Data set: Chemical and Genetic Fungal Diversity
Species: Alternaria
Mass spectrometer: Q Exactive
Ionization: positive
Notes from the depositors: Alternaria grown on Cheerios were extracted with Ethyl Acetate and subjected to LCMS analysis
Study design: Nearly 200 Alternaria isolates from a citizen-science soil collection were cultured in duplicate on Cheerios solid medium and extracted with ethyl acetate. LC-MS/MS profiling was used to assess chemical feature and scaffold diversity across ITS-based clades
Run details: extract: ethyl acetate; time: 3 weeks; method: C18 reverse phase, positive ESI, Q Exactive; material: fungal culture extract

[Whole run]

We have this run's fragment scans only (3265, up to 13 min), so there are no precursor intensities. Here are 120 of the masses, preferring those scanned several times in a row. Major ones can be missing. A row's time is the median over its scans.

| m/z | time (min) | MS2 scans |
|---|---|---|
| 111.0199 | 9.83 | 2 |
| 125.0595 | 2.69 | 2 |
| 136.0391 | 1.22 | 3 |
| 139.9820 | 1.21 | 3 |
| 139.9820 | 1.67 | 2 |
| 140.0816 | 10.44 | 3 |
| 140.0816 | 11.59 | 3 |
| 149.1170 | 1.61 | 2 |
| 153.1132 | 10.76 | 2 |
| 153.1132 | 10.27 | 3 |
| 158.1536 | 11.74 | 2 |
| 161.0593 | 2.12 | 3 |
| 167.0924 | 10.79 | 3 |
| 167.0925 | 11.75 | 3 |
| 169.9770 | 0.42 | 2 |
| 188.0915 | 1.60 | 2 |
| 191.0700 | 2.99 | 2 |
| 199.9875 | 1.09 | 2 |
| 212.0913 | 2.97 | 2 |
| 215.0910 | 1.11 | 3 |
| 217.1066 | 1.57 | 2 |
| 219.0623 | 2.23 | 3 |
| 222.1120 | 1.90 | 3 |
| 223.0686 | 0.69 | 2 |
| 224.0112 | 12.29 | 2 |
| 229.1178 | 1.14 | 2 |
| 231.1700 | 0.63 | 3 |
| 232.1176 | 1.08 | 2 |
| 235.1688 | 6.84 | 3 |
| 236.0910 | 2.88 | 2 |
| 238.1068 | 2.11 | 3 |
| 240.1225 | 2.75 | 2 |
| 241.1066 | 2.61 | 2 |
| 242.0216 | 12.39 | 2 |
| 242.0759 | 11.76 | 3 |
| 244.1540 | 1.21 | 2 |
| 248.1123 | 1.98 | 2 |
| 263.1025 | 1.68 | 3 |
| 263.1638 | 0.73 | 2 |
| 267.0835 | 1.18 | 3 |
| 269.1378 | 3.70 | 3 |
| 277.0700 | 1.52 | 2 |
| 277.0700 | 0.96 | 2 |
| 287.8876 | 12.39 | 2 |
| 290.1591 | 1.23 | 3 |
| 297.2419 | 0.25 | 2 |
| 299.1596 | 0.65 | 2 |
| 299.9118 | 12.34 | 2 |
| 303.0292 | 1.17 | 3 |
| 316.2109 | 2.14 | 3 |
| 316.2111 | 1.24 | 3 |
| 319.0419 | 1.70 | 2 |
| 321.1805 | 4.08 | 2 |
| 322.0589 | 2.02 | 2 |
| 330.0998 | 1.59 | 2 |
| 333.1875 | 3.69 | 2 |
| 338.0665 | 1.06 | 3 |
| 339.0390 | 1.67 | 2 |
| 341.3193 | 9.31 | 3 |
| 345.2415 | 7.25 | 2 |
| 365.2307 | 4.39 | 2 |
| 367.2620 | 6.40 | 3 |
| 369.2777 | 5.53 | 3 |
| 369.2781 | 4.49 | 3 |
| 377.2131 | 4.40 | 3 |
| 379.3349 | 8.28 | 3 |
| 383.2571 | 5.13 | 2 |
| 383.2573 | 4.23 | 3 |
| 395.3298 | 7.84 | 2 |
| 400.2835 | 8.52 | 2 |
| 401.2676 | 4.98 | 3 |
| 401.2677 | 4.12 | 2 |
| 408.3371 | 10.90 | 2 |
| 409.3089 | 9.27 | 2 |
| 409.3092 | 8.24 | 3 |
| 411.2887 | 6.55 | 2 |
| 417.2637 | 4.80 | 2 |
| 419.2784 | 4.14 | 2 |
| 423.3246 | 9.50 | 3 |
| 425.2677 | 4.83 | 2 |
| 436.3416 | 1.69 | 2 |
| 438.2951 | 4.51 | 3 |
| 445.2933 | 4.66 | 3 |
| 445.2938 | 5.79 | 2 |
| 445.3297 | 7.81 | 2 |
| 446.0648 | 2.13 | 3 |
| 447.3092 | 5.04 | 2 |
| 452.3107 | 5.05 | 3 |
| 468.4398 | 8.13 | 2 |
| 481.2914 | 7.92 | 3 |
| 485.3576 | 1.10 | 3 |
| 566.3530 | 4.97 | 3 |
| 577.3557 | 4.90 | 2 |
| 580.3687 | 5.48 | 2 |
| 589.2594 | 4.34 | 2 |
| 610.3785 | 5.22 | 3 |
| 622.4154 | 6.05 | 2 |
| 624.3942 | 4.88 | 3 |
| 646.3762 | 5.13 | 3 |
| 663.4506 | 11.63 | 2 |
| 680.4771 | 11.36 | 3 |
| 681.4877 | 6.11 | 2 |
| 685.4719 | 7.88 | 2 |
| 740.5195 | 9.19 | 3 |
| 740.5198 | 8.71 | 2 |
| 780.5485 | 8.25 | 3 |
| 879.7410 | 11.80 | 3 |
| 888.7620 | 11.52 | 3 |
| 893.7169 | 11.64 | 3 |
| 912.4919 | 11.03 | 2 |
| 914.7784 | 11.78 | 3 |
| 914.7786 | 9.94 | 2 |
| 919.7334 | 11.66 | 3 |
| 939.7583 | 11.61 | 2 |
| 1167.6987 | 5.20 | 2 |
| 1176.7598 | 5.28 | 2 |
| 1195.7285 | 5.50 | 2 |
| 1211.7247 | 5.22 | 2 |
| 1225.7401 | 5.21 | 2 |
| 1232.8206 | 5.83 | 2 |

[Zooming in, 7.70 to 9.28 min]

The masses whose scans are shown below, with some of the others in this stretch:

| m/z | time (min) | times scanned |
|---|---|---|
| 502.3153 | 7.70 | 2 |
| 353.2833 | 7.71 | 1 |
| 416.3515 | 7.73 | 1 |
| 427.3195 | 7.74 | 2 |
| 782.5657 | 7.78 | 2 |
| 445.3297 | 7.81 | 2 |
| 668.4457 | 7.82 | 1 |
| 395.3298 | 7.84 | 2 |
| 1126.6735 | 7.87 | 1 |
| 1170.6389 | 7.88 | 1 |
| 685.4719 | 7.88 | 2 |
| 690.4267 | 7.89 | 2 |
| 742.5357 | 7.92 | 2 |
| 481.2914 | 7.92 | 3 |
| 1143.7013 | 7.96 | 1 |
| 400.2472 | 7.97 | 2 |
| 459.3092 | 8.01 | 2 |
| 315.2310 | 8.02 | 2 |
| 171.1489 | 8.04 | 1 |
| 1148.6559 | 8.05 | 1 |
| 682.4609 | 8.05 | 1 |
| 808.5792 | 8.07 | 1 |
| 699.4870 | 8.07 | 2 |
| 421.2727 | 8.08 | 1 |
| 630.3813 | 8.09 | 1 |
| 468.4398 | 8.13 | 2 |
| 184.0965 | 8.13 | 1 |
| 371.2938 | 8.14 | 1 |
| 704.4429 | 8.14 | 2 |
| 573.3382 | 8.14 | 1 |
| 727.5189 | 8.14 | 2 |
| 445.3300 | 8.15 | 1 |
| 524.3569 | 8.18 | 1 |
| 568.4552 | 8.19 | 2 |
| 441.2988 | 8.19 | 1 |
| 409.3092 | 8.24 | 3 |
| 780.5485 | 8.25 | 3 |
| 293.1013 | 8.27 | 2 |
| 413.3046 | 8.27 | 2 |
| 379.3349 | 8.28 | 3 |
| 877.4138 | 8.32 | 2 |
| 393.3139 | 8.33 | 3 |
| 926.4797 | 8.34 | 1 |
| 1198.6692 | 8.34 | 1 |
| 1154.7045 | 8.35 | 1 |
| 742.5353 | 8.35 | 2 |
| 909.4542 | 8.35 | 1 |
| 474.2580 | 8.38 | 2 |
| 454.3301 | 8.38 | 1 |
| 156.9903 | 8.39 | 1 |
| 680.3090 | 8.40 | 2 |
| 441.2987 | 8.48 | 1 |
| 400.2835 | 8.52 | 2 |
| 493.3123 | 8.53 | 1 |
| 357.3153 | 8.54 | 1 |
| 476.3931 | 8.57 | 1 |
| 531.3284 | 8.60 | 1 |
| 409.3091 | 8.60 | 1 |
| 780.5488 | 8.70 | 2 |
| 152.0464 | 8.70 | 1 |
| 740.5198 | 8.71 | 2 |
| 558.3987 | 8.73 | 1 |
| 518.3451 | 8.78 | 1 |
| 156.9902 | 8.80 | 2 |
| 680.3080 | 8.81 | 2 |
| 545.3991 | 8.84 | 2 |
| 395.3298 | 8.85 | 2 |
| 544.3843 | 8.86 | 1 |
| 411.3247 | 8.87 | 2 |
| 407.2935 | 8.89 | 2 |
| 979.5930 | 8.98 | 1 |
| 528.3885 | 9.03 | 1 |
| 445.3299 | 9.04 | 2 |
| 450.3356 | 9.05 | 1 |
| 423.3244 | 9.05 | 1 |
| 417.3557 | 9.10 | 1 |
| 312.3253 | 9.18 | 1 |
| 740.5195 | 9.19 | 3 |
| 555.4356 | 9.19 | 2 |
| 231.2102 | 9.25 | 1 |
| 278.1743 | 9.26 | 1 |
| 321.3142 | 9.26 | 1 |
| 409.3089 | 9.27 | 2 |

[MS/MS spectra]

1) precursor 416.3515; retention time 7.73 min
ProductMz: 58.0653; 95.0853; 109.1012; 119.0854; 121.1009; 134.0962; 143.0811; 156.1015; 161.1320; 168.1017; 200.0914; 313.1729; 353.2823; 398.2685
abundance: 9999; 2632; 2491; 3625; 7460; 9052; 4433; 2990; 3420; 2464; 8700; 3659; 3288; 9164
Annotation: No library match. No formula scored well. Small ions: 161.1320 C12H17+, 156.1015 C8H14NO2+, 143.0811 C6H11N2O2+, 134.0962 C9H12N+, 121.1009 C9H13+, 119.0854 C9H11+, 109.1012 C8H13+, 95.0853 C7H11+, 58.0653 C3H8N+.

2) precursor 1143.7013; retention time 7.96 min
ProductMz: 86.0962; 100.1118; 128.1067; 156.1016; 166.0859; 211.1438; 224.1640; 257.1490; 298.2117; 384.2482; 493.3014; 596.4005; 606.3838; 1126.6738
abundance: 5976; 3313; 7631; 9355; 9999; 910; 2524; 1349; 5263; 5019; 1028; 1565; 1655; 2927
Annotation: [M+NH4]+ of C57H91N9O14; a weak lead is SDZ 90-215, CCC(C)C1C(=O)N(C)C(C(C)CC)C(=O)NCC(=O)N(C)C(C(C)C)C(=O)NC(Cc2ccc(OC)cc2)C(=O)OC(C)C(=O)N2CCCCC2C(=O)N(C)C(C(C)C)C(=O)NC(C(C)C)C(=O)N(C)C(CC(=O)O)C(=O)N1C or something close to it. Estimated probability 0.51.
Assigned peaks:
- 1126.6738: C57H92N9O14+ (loss of NH3)
- 298.2117: C15H28N3O3+
- 257.1490: C12H21N2O4+
- 224.1640: C13H22NO2+
- 211.1438: C11H19N2O2+
- 166.0859: C9H12NO2+
- 156.1016: C8H14NO2+
- 128.1067: C7H14NO+
- 100.1118: C6H14N+
- 86.0962: C5H12N+
Chance of each structure for C57H91N9O14 [M+NH4]+:
- SDZ 90-215, CCC(C)C1C(=O)N(C)C(C(C)CC)C(=O)NCC(=O)N(C)C(C(C)C)C(=O)NC(Cc2ccc(OC)cc2)C(=O)OC(C)C(=O)N2CCCCC2C(=O)N(C)C(C(C)C)C(=O)NC(C(C)C)C(=O)N(C)C(CC(=O)O)C(=O)N1C, p=0.38
- something else, p=0.62

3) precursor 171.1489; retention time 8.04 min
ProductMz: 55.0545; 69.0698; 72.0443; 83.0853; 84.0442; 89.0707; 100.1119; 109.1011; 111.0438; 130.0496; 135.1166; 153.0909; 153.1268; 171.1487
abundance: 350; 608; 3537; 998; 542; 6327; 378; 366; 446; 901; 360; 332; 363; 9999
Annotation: Ion C9H19N2O+, likely [M+H]+ of C9H18N2O; structure open. Estimated probability 0.93.
Assigned peaks:
- 171.1487: C9H19N2O+ (precursor)
- 109.1011: C8H13+ (loss of CH6N2O)
- 100.1119: C6H14N+ (loss of C3H5NO)
- 89.0707: C3H9N2O+ (loss of C6H10)
- 84.0442: C4H6NO+ (loss of C5H13N)
- 83.0853: C6H11+ (loss of C3H8N2O)
- 72.0443: C3H6NO+ (loss of C6H13N)
- 69.0698: C5H9+
- 55.0545: C4H7+
Chance of each structure for C9H18N2O [M+H]+:
- 3-Cyclohexyl-1,1-dimethylurea, CN(C)C(=O)NC1CCCCC1, p=0.14
- something else, p=0.86

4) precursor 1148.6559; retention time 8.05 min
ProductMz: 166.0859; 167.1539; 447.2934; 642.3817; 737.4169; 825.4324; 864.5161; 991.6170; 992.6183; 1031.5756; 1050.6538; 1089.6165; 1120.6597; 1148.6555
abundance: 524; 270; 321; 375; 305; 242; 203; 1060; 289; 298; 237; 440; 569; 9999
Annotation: Tentative composition C57H91N9NaO14+. Estimated probability 0.83.
Assigned peaks:
- 1148.6555: C57H91N9NaO14+ (precursor)
- 1120.6597: C56H91N9NaO13+ (loss of CO)
- 167.1539: C10H19N2+
- 166.0859: C9H12NO2+

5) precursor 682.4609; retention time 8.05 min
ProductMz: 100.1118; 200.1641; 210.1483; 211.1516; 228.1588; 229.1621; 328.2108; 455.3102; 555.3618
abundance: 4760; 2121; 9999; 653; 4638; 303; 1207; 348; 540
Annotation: Level 2: Enniatin A | C36H63N3O9 | [M+H]+ | CCC(C)C1C(=O)OC(C(C)C)C(=O)N(C)C(C(C)CC)C(=O)OC(C(C)C)C(=O)N(C)C(C(C)CC)C(=O)OC(C(C)C)C(=O)N1C No standard was run, so an isomer is possible.
Assigned peaks:
- 555.3618: C29H51N2O8+
- 455.3102: C24H43N2O6+
- 328.2108: C17H30NO5+
- 228.1588: C12H22NO3+
- 210.1483: C12H20NO2+
- 200.1641: C11H22NO2+
- 100.1118: C6H14N+

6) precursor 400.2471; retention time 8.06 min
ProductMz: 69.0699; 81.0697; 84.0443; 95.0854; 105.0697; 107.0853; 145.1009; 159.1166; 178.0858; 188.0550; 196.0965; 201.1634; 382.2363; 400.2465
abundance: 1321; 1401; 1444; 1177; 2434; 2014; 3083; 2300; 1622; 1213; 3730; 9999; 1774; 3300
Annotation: Tentative: Altersetin (C24H33NO4, [M+H]+), CC=CC=CC1C=CC2CC(C)CCC2C1(C)C(O)=C1C(=O)C(C(C)O)N=C1O, or a close isomer. Could also be CC=CC=CC1C=CC2CC(C)CCC2C1(C)C(=O)c1c(O)[nH]c(C(C)O)c1O.
Assigned peaks:
- 400.2465: C24H34NO4+ (precursor)
- 382.2363: C24H32NO3+ (loss of H2O)
- 201.1634: C15H21+
- 196.0965: C10H14NO3+
- 178.0858: C10H12NO2+
- 159.1166: C12H15+
- 145.1009: C11H13+
- 107.0853: C8H11+
- 105.0697: C8H9+
- 95.0854: C7H11+
- 84.0443: C4H6NO+
- 81.0697: C6H9+

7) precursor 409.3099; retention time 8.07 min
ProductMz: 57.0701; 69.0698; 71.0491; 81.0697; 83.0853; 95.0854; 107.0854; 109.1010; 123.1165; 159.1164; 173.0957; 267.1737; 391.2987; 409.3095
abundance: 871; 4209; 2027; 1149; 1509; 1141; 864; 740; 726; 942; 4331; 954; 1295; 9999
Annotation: Composition C28H41O2+; not identified further. Estimated probability 0.93.
Assigned peaks:
- 409.3095: C28H41O2+ (precursor)
- 391.2987: C28H39O+ (loss of H2O)
- 267.1737: C19H23O+
- 173.0957: C12H13O+
- 159.1164: C12H15+
- 123.1165: C9H15+
- 109.1010: C8H13+
- 107.0854: C8H11+
- 95.0854: C7H11+
- 83.0853: C6H11+
- 81.0697: C6H9+
- 71.0491: C4H7O+
- 69.0698: C5H9+
- 57.0701: C4H9+

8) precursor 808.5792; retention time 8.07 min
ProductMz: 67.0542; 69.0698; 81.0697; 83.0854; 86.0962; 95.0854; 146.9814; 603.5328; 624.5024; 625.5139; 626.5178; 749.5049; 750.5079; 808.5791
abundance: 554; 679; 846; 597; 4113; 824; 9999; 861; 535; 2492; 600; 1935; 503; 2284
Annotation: Ion C44H84NNaO8P+, likely [M+Na]+ of C44H84NO8P; structure open. Estimated probability 0.82.
Assigned peaks:
- 808.5791: C44H84NNaO8P+ (precursor)
- 749.5049: C41H75NaO8P+ (loss of C3H9N)
- 146.9814: C2H5NaO4P+
- 95.0854: C7H11+
- 86.0962: C5H12N+
- 83.0854: C6H11+
- 81.0697: C6H9+
- 69.0698: C5H9+
- 67.0542: C5H7+

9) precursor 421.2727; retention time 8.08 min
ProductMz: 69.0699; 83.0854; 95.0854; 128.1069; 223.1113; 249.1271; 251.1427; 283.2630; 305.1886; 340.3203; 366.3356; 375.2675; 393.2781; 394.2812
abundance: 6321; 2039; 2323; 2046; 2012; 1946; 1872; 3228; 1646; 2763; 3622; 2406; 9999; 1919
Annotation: Tentative composition C28H37O3+. Estimated probability 0.56.
Assigned peaks:
- 393.2781: C27H37O2+ (loss of CO)
- 375.2675: C27H35O+ (loss of CH2O2)
- 305.1886: C22H25O+
- 251.1427: C18H19O+
- 249.1271: C18H17O+
- 223.1113: C16H15O+
- 95.0854: C7H11+
- 83.0854: C6H11+
- 69.0699: C5H9+

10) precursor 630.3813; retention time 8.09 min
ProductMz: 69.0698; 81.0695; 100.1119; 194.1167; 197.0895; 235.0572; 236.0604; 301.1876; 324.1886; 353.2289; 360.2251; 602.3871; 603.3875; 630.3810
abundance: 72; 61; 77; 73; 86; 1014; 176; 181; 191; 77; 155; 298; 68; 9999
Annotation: Ion C31H53N5NaO7+, likely [M+Na]+ of C31H53N5O7; structure open. Estimated probability 0.74.
Assigned peaks:
- 630.3810: C31H53N5NaO7+ (precursor)
- 602.3871: C30H53N5NaO6+ (loss of CO)
- 360.2251: C18H31N3NaO3+
- 324.1886: C14H27N3NaO4+
- 235.0572: C10H12NaO5+
- 197.0895: C7H14N2NaO3+
- 194.1167: C11H16NO2+
- 100.1119: C6H14N+
- 81.0695: C6H9+
- 69.0698: C5H9+
Chance of each structure for C31H53N5O7 [M+Na]+:
- CCC(C)C1N=C(O)C2CCCN2C(=O)C(CC(C)C)OC(=O)CCN=C(O)C(C)N(C)C(=O)C(C(C)CC)N(C)C1=O, p=0.38
- CCC(C)C1NC(=O)C2CCCN2C(=O)C(C(C)CC)OC(=O)CCNC(=O)C(C)N(C)C(=O)C(C(C)CC)N(C)C1=O, p=0.10
- CCCC1OC(=O)CCNC(=O)C(C)N(C)C(=O)C(C(C)CC)N(C)C(=O)C(C(C)CC)NC(=O)C2C(C)CCN2C1=O (in silico), p=0.05
- something else, p=0.47

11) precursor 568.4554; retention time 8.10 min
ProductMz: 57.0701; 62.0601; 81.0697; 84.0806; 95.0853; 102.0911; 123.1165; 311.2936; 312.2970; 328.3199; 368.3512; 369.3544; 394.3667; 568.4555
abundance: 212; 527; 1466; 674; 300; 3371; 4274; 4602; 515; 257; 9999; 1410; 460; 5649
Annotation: Composition C33H62NO6+; not identified further. Estimated probability 0.99.
Assigned peaks:
- 568.4555: C33H62NO6+ (precursor)
- 394.3667: C25H48NO2+
- 368.3512: C23H46NO2+
- 311.2936: C20H39O2+
- 123.1165: C9H15+
- 102.0911: C5H12NO+
- 84.0806: C5H10N+
- 81.0697: C6H9+
- 62.0601: C2H8NO+

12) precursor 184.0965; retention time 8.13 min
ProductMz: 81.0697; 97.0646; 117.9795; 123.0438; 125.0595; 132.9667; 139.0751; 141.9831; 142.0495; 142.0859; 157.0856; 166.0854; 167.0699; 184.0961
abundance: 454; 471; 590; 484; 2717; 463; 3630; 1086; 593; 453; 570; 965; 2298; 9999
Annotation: Composition C9H14NO3+; not identified further. Estimated probability 0.99.
Assigned peaks:
- 184.0961: C9H14NO3+ (precursor)
- 167.0699: C9H11O3+ (loss of NH3)
- 166.0854: C9H12NO2+ (loss of H2O)
- 157.0856: C8H13O3+ (loss of HCN)
- 142.0859: C7H12NO2+ (loss of C2H2O)
- 142.0495: C6H8NO3+ (loss of C3H6)
- 139.0751: C8H11O2+ (loss of CH3NO)
- 125.0595: C7H9O2+ (loss of C2H5NO)
- 123.0438: C7H7O2+ (loss of C2H7NO)
- 97.0646: C6H9O+ (loss of C3H5NO2)
- 81.0697: C6H9+

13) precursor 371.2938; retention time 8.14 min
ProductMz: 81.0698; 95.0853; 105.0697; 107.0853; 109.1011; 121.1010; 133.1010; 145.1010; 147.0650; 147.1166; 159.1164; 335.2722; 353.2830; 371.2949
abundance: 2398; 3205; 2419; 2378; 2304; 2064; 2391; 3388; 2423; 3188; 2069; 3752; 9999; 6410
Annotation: Tentative composition C25H39O2+. Estimated probability 0.80.
Assigned peaks:
- 371.2949: C25H39O2+ (precursor)
- 353.2830: C25H37O+ (loss of H2O)
- 335.2722: C25H35+ (loss of 2 H2O)
- 159.1164: C12H15+
- 147.1166: C11H15+
- 145.1010: C11H13+
- 133.1010: C10H13+
- 121.1010: C9H13+
- 109.1011: C8H13+
- 107.0853: C8H11+
- 105.0697: C8H9+
- 95.0853: C7H11+
- 81.0698: C6H9+

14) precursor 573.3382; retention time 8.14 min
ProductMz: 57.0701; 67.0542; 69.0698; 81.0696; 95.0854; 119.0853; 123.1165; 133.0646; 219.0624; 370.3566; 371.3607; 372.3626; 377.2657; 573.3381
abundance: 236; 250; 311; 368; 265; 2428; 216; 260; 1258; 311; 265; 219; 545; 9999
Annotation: Tentative composition C31H50NaO8+. Estimated probability 0.63.
Assigned peaks:
- 573.3381: C31H50NaO8+ (precursor)
- 377.2657: C21H38NaO4+
- 219.0624: C10H12NaO4+
- 133.0646: C9H9O+
- 123.1165: C9H15+
- 119.0853: C9H11+
- 95.0854: C7H11+
- 81.0696: C6H9+
- 69.0698: C5H9+
- 67.0542: C5H7+
- 57.0701: C4H9+

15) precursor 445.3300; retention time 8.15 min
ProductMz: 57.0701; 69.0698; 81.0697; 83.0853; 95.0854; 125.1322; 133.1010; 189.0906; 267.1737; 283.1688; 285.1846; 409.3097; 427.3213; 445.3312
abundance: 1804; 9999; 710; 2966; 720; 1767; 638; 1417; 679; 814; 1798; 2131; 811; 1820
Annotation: Composition C28H45O4+; not identified further. Estimated probability 1.00.
Assigned peaks:
- 445.3312: C28H45O4+ (precursor)
- 427.3213: C28H43O3+ (loss of H2O)
- 409.3097: C28H41O2+ (loss of 2 H2O)
- 285.1846: C19H25O2+
- 189.0906: C12H13O2+
- 133.1010: C10H13+
- 125.1322: C9H17+
- 95.0854: C7H11+
- 83.0853: C6H11+
- 81.0697: C6H9+
- 69.0698: C5H9+
- 57.0701: C4H9+

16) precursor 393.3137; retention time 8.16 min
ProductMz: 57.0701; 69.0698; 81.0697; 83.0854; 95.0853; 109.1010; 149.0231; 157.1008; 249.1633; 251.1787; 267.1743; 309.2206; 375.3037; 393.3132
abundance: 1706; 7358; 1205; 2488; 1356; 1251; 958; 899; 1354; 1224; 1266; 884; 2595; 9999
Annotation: Composition C28H41O+; not identified further. Estimated probability 0.98.
Assigned peaks:
- 393.3132: C28H41O+ (precursor)
- 375.3037: C28H39+ (loss of H2O)
- 309.2206: C22H29O+ (loss of C6H12)
- 267.1743: C19H23O+
- 251.1787: C19H23+
- 249.1633: C19H21+
- 157.1008: C12H13+
- 109.1010: C8H13+
- 95.0853: C7H11+
- 83.0854: C6H11+
- 81.0697: C6H9+
- 69.0698: C5H9+
- 57.0701: C4H9+

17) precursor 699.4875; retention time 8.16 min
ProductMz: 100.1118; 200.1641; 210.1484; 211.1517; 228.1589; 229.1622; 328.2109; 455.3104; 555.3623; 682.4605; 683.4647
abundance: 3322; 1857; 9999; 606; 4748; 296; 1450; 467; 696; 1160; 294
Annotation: Elutes with scan 5, and together they fit one molecule, C36H63N3O9, as [M+H]+ there and [M+NH4]+ here. Enniatin A, C36H63N3O9, [M+NH4]+, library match (level 2). SMILES C1(C(C)C)OC(=O)C(C(C)CC)N(C)C(=O)C(C(C)C)OC(=O)C(C(C)CC)N(C)C(=O)C(C(C)C)OC(=O)C(C(C)CC)N(C)C1=O A positional isomer or stereoisomer could give the same spectrum.
Assigned peaks:
- 682.4605: C36H64N3O9+ (loss of NH3)
- 555.3623: C29H51N2O8+
- 455.3104: C24H43N2O6+
- 328.2109: C17H30NO5+
- 228.1589: C12H22NO3+
- 210.1484: C12H20NO2+
- 200.1641: C11H22NO2+
- 100.1118: C6H14N+

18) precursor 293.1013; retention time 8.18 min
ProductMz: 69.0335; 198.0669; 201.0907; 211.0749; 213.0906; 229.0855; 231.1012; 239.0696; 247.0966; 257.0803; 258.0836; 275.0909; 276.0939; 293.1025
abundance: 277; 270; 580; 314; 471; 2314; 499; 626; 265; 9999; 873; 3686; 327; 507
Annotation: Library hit: Altenuene; C15H16O6; [M+H]+; COc1cc(O)c2c(c1)C1=CC(O)C(O)CC1(C)OC2=O.
Assigned peaks:
- 293.1025: C15H17O6+ (precursor)
- 275.0909: C15H15O5+ (loss of H2O)
- 257.0803: C15H13O4+ (loss of 2 H2O)
- 247.0966: C14H15O4+ (loss of CH2O2)
- 239.0696: C15H11O3+ (loss of 3 H2O)
- 231.1012: C14H15O3+ (loss of CH2O3)
- 229.0855: C14H13O3+ (loss of CH2O2 + H2O)
- 213.0906: C14H13O2+ (loss of CH4O4)
- 69.0335: C4H5O+

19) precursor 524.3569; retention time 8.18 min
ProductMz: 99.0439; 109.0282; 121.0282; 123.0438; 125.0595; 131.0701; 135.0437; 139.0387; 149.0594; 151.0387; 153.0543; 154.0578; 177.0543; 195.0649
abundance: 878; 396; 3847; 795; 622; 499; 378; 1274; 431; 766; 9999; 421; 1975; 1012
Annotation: Ion C29H50NO7+, likely [M+NH4]+ of C29H46O7; structure open. Estimated probability 0.81.
Assigned peaks:
- 195.0649: C10H11O4+
- 177.0543: C10H9O3+
- 153.0543: C8H9O3+
- 151.0387: C8H7O3+
- 149.0594: C9H9O2+
- 139.0387: C7H7O3+
- 131.0701: C6H11O3+
- 125.0595: C7H9O2+
- 123.0438: C7H7O2+
- 121.0282: C7H5O2+
- 99.0439: C5H7O2+

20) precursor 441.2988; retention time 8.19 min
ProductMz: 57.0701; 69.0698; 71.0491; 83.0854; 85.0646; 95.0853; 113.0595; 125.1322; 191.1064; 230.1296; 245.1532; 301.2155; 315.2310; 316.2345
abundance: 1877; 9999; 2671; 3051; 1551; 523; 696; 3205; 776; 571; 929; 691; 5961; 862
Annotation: Composition C28H41O4+; not identified further. Estimated probability 0.93.
Assigned peaks:
- 315.2310: C21H31O2+
- 301.2155: C20H29O2+
- 245.1532: C16H21O2+
- 191.1064: C12H15O2+
- 125.1322: C9H17+
- 113.0595: C6H9O2+
- 95.0853: C7H11+
- 85.0646: C5H9O+
- 83.0854: C6H11+
- 71.0491: C4H7O+
- 69.0698: C5H9+
- 57.0701: C4H9+

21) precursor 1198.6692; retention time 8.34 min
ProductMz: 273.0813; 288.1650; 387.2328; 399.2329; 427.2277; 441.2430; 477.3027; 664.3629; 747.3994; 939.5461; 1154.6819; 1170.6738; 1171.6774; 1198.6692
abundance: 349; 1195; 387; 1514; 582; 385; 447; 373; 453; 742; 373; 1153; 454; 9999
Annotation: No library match. No formula scored well. Neutral losses: CO to 1170.6738, CO2 to 1154.6819.

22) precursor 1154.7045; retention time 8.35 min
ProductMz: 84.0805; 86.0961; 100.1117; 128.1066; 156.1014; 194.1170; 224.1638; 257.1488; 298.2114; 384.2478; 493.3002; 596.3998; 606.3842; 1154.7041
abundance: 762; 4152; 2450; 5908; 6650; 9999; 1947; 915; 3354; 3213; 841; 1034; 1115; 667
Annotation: [M+H]+ of C59H95N9O14; a weak lead is Clavariopsin G, CCC(C)C1C(=O)N(C)C(CC(C)C)C(=O)NCC(=O)N(C)C(C(C)C)C(=O)NC(Cc2ccc(OC)cc2)C(=O)OC(C(C)C)C(=O)N2CCCCC2C(=O)N(C)C(C(C)C)C(=O)NC(C(C)C)C(=O)N(C)C(CC(=O)O)C(=O)N1C or something close to it. Estimated probability 0.52.
Assigned peaks:
- 1154.7041: C59H96N9O14+ (precursor)
- 384.2478: C19H34N3O5+
- 298.2114: C15H28N3O3+
- 257.1488: C12H21N2O4+
- 224.1638: C13H22NO2+
- 194.1170: C11H16NO2+
- 156.1014: C8H14NO2+
- 128.1066: C7H14NO+
- 100.1117: C6H14N+
- 86.0961: C5H12N+
- 84.0805: C5H10N+

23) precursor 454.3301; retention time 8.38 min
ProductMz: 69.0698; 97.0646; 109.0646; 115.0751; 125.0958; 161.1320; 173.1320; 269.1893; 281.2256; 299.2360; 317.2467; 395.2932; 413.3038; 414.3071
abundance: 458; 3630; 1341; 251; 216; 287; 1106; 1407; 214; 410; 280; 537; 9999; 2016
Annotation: Tentative composition C29H44NO3+. Estimated probability 0.81.
Assigned peaks:
- 413.3038: C27H41O3+ (loss of C2H3N)
- 395.2932: C27H39O2+ (loss of C2H5NO)
- 299.2360: C21H31O+
- 269.1893: C19H25O+
- 173.1320: C13H17+
- 109.0646: C7H9O+
- 97.0646: C6H9O+
- 69.0698: C5H9+

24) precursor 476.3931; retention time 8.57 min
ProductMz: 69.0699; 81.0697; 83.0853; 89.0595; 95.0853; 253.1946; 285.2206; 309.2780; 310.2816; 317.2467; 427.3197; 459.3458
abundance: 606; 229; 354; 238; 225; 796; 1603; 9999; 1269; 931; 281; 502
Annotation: Ion C26H54NO6+, likely [M+NH4]+ of C26H50O6; structure open. Much of the strong signal is not assigned to this ion.

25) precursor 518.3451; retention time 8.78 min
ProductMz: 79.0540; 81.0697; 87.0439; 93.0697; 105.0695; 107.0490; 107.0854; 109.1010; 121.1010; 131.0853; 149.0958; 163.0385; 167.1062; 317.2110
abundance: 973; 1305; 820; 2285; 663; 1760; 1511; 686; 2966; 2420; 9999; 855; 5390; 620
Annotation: Ion C30H48NO6+, likely [M+NH4]+ of C30H44O6; structure open. Estimated probability 0.81.
Assigned peaks:
- 317.2110: C20H29O3+
- 167.1062: C10H15O2+
- 163.0385: C9H7O3+
- 149.0958: C10H13O+
- 131.0853: C10H11+
- 121.1010: C9H13+
- 109.1010: C8H13+
- 107.0854: C8H11+
- 107.0490: C7H7O+
- 105.0695: C8H9+
- 93.0697: C7H9+
- 87.0439: C4H7O2+
- 81.0697: C6H9+
- 79.0540: C6H7+

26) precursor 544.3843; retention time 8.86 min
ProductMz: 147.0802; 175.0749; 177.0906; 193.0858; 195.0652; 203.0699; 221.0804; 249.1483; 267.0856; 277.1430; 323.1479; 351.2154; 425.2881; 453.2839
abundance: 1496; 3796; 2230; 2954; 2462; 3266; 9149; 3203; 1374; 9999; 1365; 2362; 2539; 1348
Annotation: Tentative composition C29H54NO8+. Estimated probability 0.59.
Assigned peaks:
- 425.2881: C24H41O6+
- 277.1430: C16H21O4+
- 267.0856: C13H15O6+
- 249.1483: C15H21O3+
- 221.0804: C12H13O4+
- 203.0699: C12H11O3+
- 195.0652: C10H11O4+
- 193.0858: C11H13O3+
- 177.0906: C11H13O2+
- 175.0749: C11H11O2+
- 147.0802: C10H11O+

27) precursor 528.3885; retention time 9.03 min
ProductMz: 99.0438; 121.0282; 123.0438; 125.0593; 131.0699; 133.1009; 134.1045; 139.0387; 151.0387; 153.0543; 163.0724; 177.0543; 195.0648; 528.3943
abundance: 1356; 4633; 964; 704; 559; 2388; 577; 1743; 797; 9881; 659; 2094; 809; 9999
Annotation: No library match. No formula scored well. Small ions: 153.0543 C8H9O3+, 139.0387 C7H7O3+, 133.1009 C10H13+, 131.0699 C6H11O3+, 125.0593 C7H9O2+, 123.0438 C7H7O2+, 99.0438 C5H7O2+.

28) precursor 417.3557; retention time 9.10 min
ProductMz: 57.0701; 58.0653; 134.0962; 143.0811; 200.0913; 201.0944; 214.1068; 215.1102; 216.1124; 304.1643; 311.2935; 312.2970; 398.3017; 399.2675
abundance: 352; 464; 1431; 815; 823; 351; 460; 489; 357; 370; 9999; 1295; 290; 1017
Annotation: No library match. Formula candidates: C24H49O5+, score 0.09. Small ions: 143.0811 C6H11N2O2+, 134.0962 C9H12N+.

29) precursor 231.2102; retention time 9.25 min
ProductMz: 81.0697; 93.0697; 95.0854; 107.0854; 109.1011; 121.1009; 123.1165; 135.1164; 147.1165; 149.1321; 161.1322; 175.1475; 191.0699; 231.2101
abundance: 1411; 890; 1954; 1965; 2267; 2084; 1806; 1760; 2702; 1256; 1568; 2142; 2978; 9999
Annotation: Composition C17H27+; not identified further. Estimated probability 1.00.
Assigned peaks:
- 231.2101: C17H27+ (precursor)
- 175.1475: C13H19+ (loss of C4H8)
- 161.1322: C12H17+ (loss of C5H10)
- 149.1321: C11H17+ (loss of C6H10)
- 147.1165: C11H15+ (loss of C6H12)
- 135.1164: C10H15+ (loss of C7H12)
- 123.1165: C9H15+
- 121.1009: C9H13+
- 109.1011: C8H13+
- 107.0854: C8H11+
- 95.0854: C7H11+
- 93.0697: C7H9+
- 81.0697: C6H9+

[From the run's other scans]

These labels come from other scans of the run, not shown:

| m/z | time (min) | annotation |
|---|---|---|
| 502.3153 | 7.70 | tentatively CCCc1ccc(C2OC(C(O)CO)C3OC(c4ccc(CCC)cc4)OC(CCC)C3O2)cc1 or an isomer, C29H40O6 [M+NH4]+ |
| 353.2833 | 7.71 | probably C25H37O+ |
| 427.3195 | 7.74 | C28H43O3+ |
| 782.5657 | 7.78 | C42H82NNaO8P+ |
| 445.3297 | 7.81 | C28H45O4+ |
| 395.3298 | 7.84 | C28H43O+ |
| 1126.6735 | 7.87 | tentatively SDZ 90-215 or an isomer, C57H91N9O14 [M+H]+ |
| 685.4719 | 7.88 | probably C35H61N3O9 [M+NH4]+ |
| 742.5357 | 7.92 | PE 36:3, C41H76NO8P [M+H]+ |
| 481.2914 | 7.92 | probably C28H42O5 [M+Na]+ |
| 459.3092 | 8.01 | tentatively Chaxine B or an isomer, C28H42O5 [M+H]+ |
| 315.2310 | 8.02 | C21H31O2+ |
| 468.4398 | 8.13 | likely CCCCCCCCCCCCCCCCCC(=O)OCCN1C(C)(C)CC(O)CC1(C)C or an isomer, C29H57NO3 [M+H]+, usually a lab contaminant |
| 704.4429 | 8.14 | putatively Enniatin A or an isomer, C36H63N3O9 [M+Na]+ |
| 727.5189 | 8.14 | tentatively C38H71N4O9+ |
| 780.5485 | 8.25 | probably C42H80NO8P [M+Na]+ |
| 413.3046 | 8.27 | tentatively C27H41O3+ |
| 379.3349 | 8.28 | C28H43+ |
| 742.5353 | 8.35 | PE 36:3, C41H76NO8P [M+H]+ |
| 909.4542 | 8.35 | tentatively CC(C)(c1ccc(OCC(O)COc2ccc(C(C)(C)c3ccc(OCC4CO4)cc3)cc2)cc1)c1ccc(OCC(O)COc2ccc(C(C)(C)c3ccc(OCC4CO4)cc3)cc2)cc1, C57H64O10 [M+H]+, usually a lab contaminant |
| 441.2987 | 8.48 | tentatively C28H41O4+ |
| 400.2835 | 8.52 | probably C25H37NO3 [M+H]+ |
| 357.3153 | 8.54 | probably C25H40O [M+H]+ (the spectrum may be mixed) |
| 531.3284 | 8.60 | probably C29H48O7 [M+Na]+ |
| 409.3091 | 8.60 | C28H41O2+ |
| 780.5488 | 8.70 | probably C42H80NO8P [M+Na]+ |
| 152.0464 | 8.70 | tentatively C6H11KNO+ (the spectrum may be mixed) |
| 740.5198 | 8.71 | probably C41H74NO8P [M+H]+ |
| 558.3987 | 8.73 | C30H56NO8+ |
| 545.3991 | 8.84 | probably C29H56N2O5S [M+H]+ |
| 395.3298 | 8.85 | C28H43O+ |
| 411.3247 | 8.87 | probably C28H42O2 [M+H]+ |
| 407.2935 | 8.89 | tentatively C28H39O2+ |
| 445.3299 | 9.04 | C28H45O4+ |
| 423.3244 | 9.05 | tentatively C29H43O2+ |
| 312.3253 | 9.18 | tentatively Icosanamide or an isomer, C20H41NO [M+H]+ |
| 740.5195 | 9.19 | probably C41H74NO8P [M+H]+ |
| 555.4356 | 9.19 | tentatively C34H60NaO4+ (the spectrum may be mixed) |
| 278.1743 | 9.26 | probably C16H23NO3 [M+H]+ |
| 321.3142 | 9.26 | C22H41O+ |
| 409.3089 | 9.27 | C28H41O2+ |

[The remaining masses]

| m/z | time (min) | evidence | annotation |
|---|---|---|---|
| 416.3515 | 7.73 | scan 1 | unknown |
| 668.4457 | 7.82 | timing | probably [M+H]+ of the molecule that gives 685.4719 (C35H61N3O9) |
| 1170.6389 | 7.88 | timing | probably [M+2Na-H]+ of the molecule that gives 1143.7013 (tentatively SDZ 90-215 or an isomer) |
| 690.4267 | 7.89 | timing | probably [M+Na]+ of the molecule that gives 685.4719 (C35H61N3O9) |
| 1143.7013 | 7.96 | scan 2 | tentatively SDZ 90-215 or an isomer, C57H91N9O14 [M+NH4]+ |
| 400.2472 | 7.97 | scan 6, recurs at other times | tentatively Altersetin or an isomer, C24H33NO4 [M+H]+ (perhaps background, or a peak's tail) |
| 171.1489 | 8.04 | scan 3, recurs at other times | probably C9H18N2O [M+H]+ (perhaps background, or a peak's tail) |
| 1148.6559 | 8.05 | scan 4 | tentatively C57H91N9NaO14+ |
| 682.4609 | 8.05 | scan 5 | putatively Enniatin A or an isomer, C36H63N3O9 [M+H]+ |
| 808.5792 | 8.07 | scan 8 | probably C44H84NO8P [M+Na]+ |
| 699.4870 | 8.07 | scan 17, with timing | probably [M+NH4]+ of the molecule that gives 682.4609 (putatively Enniatin A or an isomer) |
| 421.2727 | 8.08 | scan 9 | tentatively C28H37O3+ |
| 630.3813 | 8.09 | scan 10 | probably C31H53N5O7 [M+Na]+ |
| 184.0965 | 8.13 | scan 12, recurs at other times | C9H14NO3+ (perhaps background, or a peak's tail) |
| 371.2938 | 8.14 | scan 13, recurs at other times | tentatively C25H39O2+ (perhaps background, or a peak's tail) |
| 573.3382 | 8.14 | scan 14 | tentatively C31H50NaO8+ |
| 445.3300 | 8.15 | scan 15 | C28H45O4+ |
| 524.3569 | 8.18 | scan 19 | probably C29H46O7 [M+NH4]+ |
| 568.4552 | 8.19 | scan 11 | C33H62NO6+ |
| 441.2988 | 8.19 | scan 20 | C28H41O4+ |
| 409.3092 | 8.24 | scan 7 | C28H41O2+ |
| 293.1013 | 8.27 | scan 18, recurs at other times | putatively Altenuene, C15H16O6 [M+H]+ (perhaps background, or a peak's tail) |
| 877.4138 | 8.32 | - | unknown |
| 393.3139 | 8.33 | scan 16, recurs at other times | C28H41O+ (perhaps background, or a peak's tail) |
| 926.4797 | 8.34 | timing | probably [M+NH4]+ of the molecule that gives 909.4542 (C57H64O10), usually a lab contaminant |
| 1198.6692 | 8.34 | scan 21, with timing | probably [M+2Na-H]+ of the molecule that gives 1154.7045 (tentatively Clavariopsin G or an isomer) |
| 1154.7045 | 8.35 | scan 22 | tentatively Clavariopsin G or an isomer, C59H95N9O14 [M+H]+ |
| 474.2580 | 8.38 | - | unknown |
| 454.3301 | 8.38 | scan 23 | tentatively C29H44NO3+ |
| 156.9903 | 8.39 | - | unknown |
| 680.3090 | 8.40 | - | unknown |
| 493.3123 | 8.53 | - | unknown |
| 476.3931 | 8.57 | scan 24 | probably C26H50O6 [M+NH4]+ (the spectrum may be mixed) |
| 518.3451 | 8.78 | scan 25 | probably C30H44O6 [M+NH4]+ |
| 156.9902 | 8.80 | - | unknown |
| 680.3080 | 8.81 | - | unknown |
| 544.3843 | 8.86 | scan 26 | tentatively C29H54NO8+ |
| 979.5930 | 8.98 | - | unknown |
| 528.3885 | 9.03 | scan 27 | unknown |
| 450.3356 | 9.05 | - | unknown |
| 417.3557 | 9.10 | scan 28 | unknown |
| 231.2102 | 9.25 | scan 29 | C17H27+ |

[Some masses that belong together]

- At 7.88 min, 3 masses probably come from one molecule, C35H61N3O9: 685.4719 [M+NH4]+, 668.4457 [M+H]+ and 690.4267 [M+Na]+.
- At 7.96 min, 2 masses probably come from one molecule, tentatively SDZ 90-215 or an isomer (C57H91N9O14): 1143.7013 [M+NH4]+ and 1170.6389 [M+2Na-H]+.
- At 8.05 min, 2 masses probably come from one molecule, putatively Enniatin A or an isomer (C36H63N3O9): 682.4609 [M+H]+ and 699.4870 [M+NH4]+.
- At 8.35 min, 2 masses probably come from one molecule, tentatively Clavariopsin G or an isomer (C59H95N9O14): 1154.7045 [M+H]+ and 1198.6692 [M+2Na-H]+.
- At 8.35 min, 2 masses probably come from one molecule, tentatively CC(C)(c1ccc(OCC(O)COc2ccc(C(C)(C)c3ccc(OCC4CO4)cc3)cc2)cc1)c1ccc(OCC(O)COc2ccc(C(C)(C)c3ccc(OCC4CO4)cc3)cc2)cc1 (C57H64O10), usually a lab contaminant: 909.4542 [M+H]+ and 926.4797 [M+NH4]+.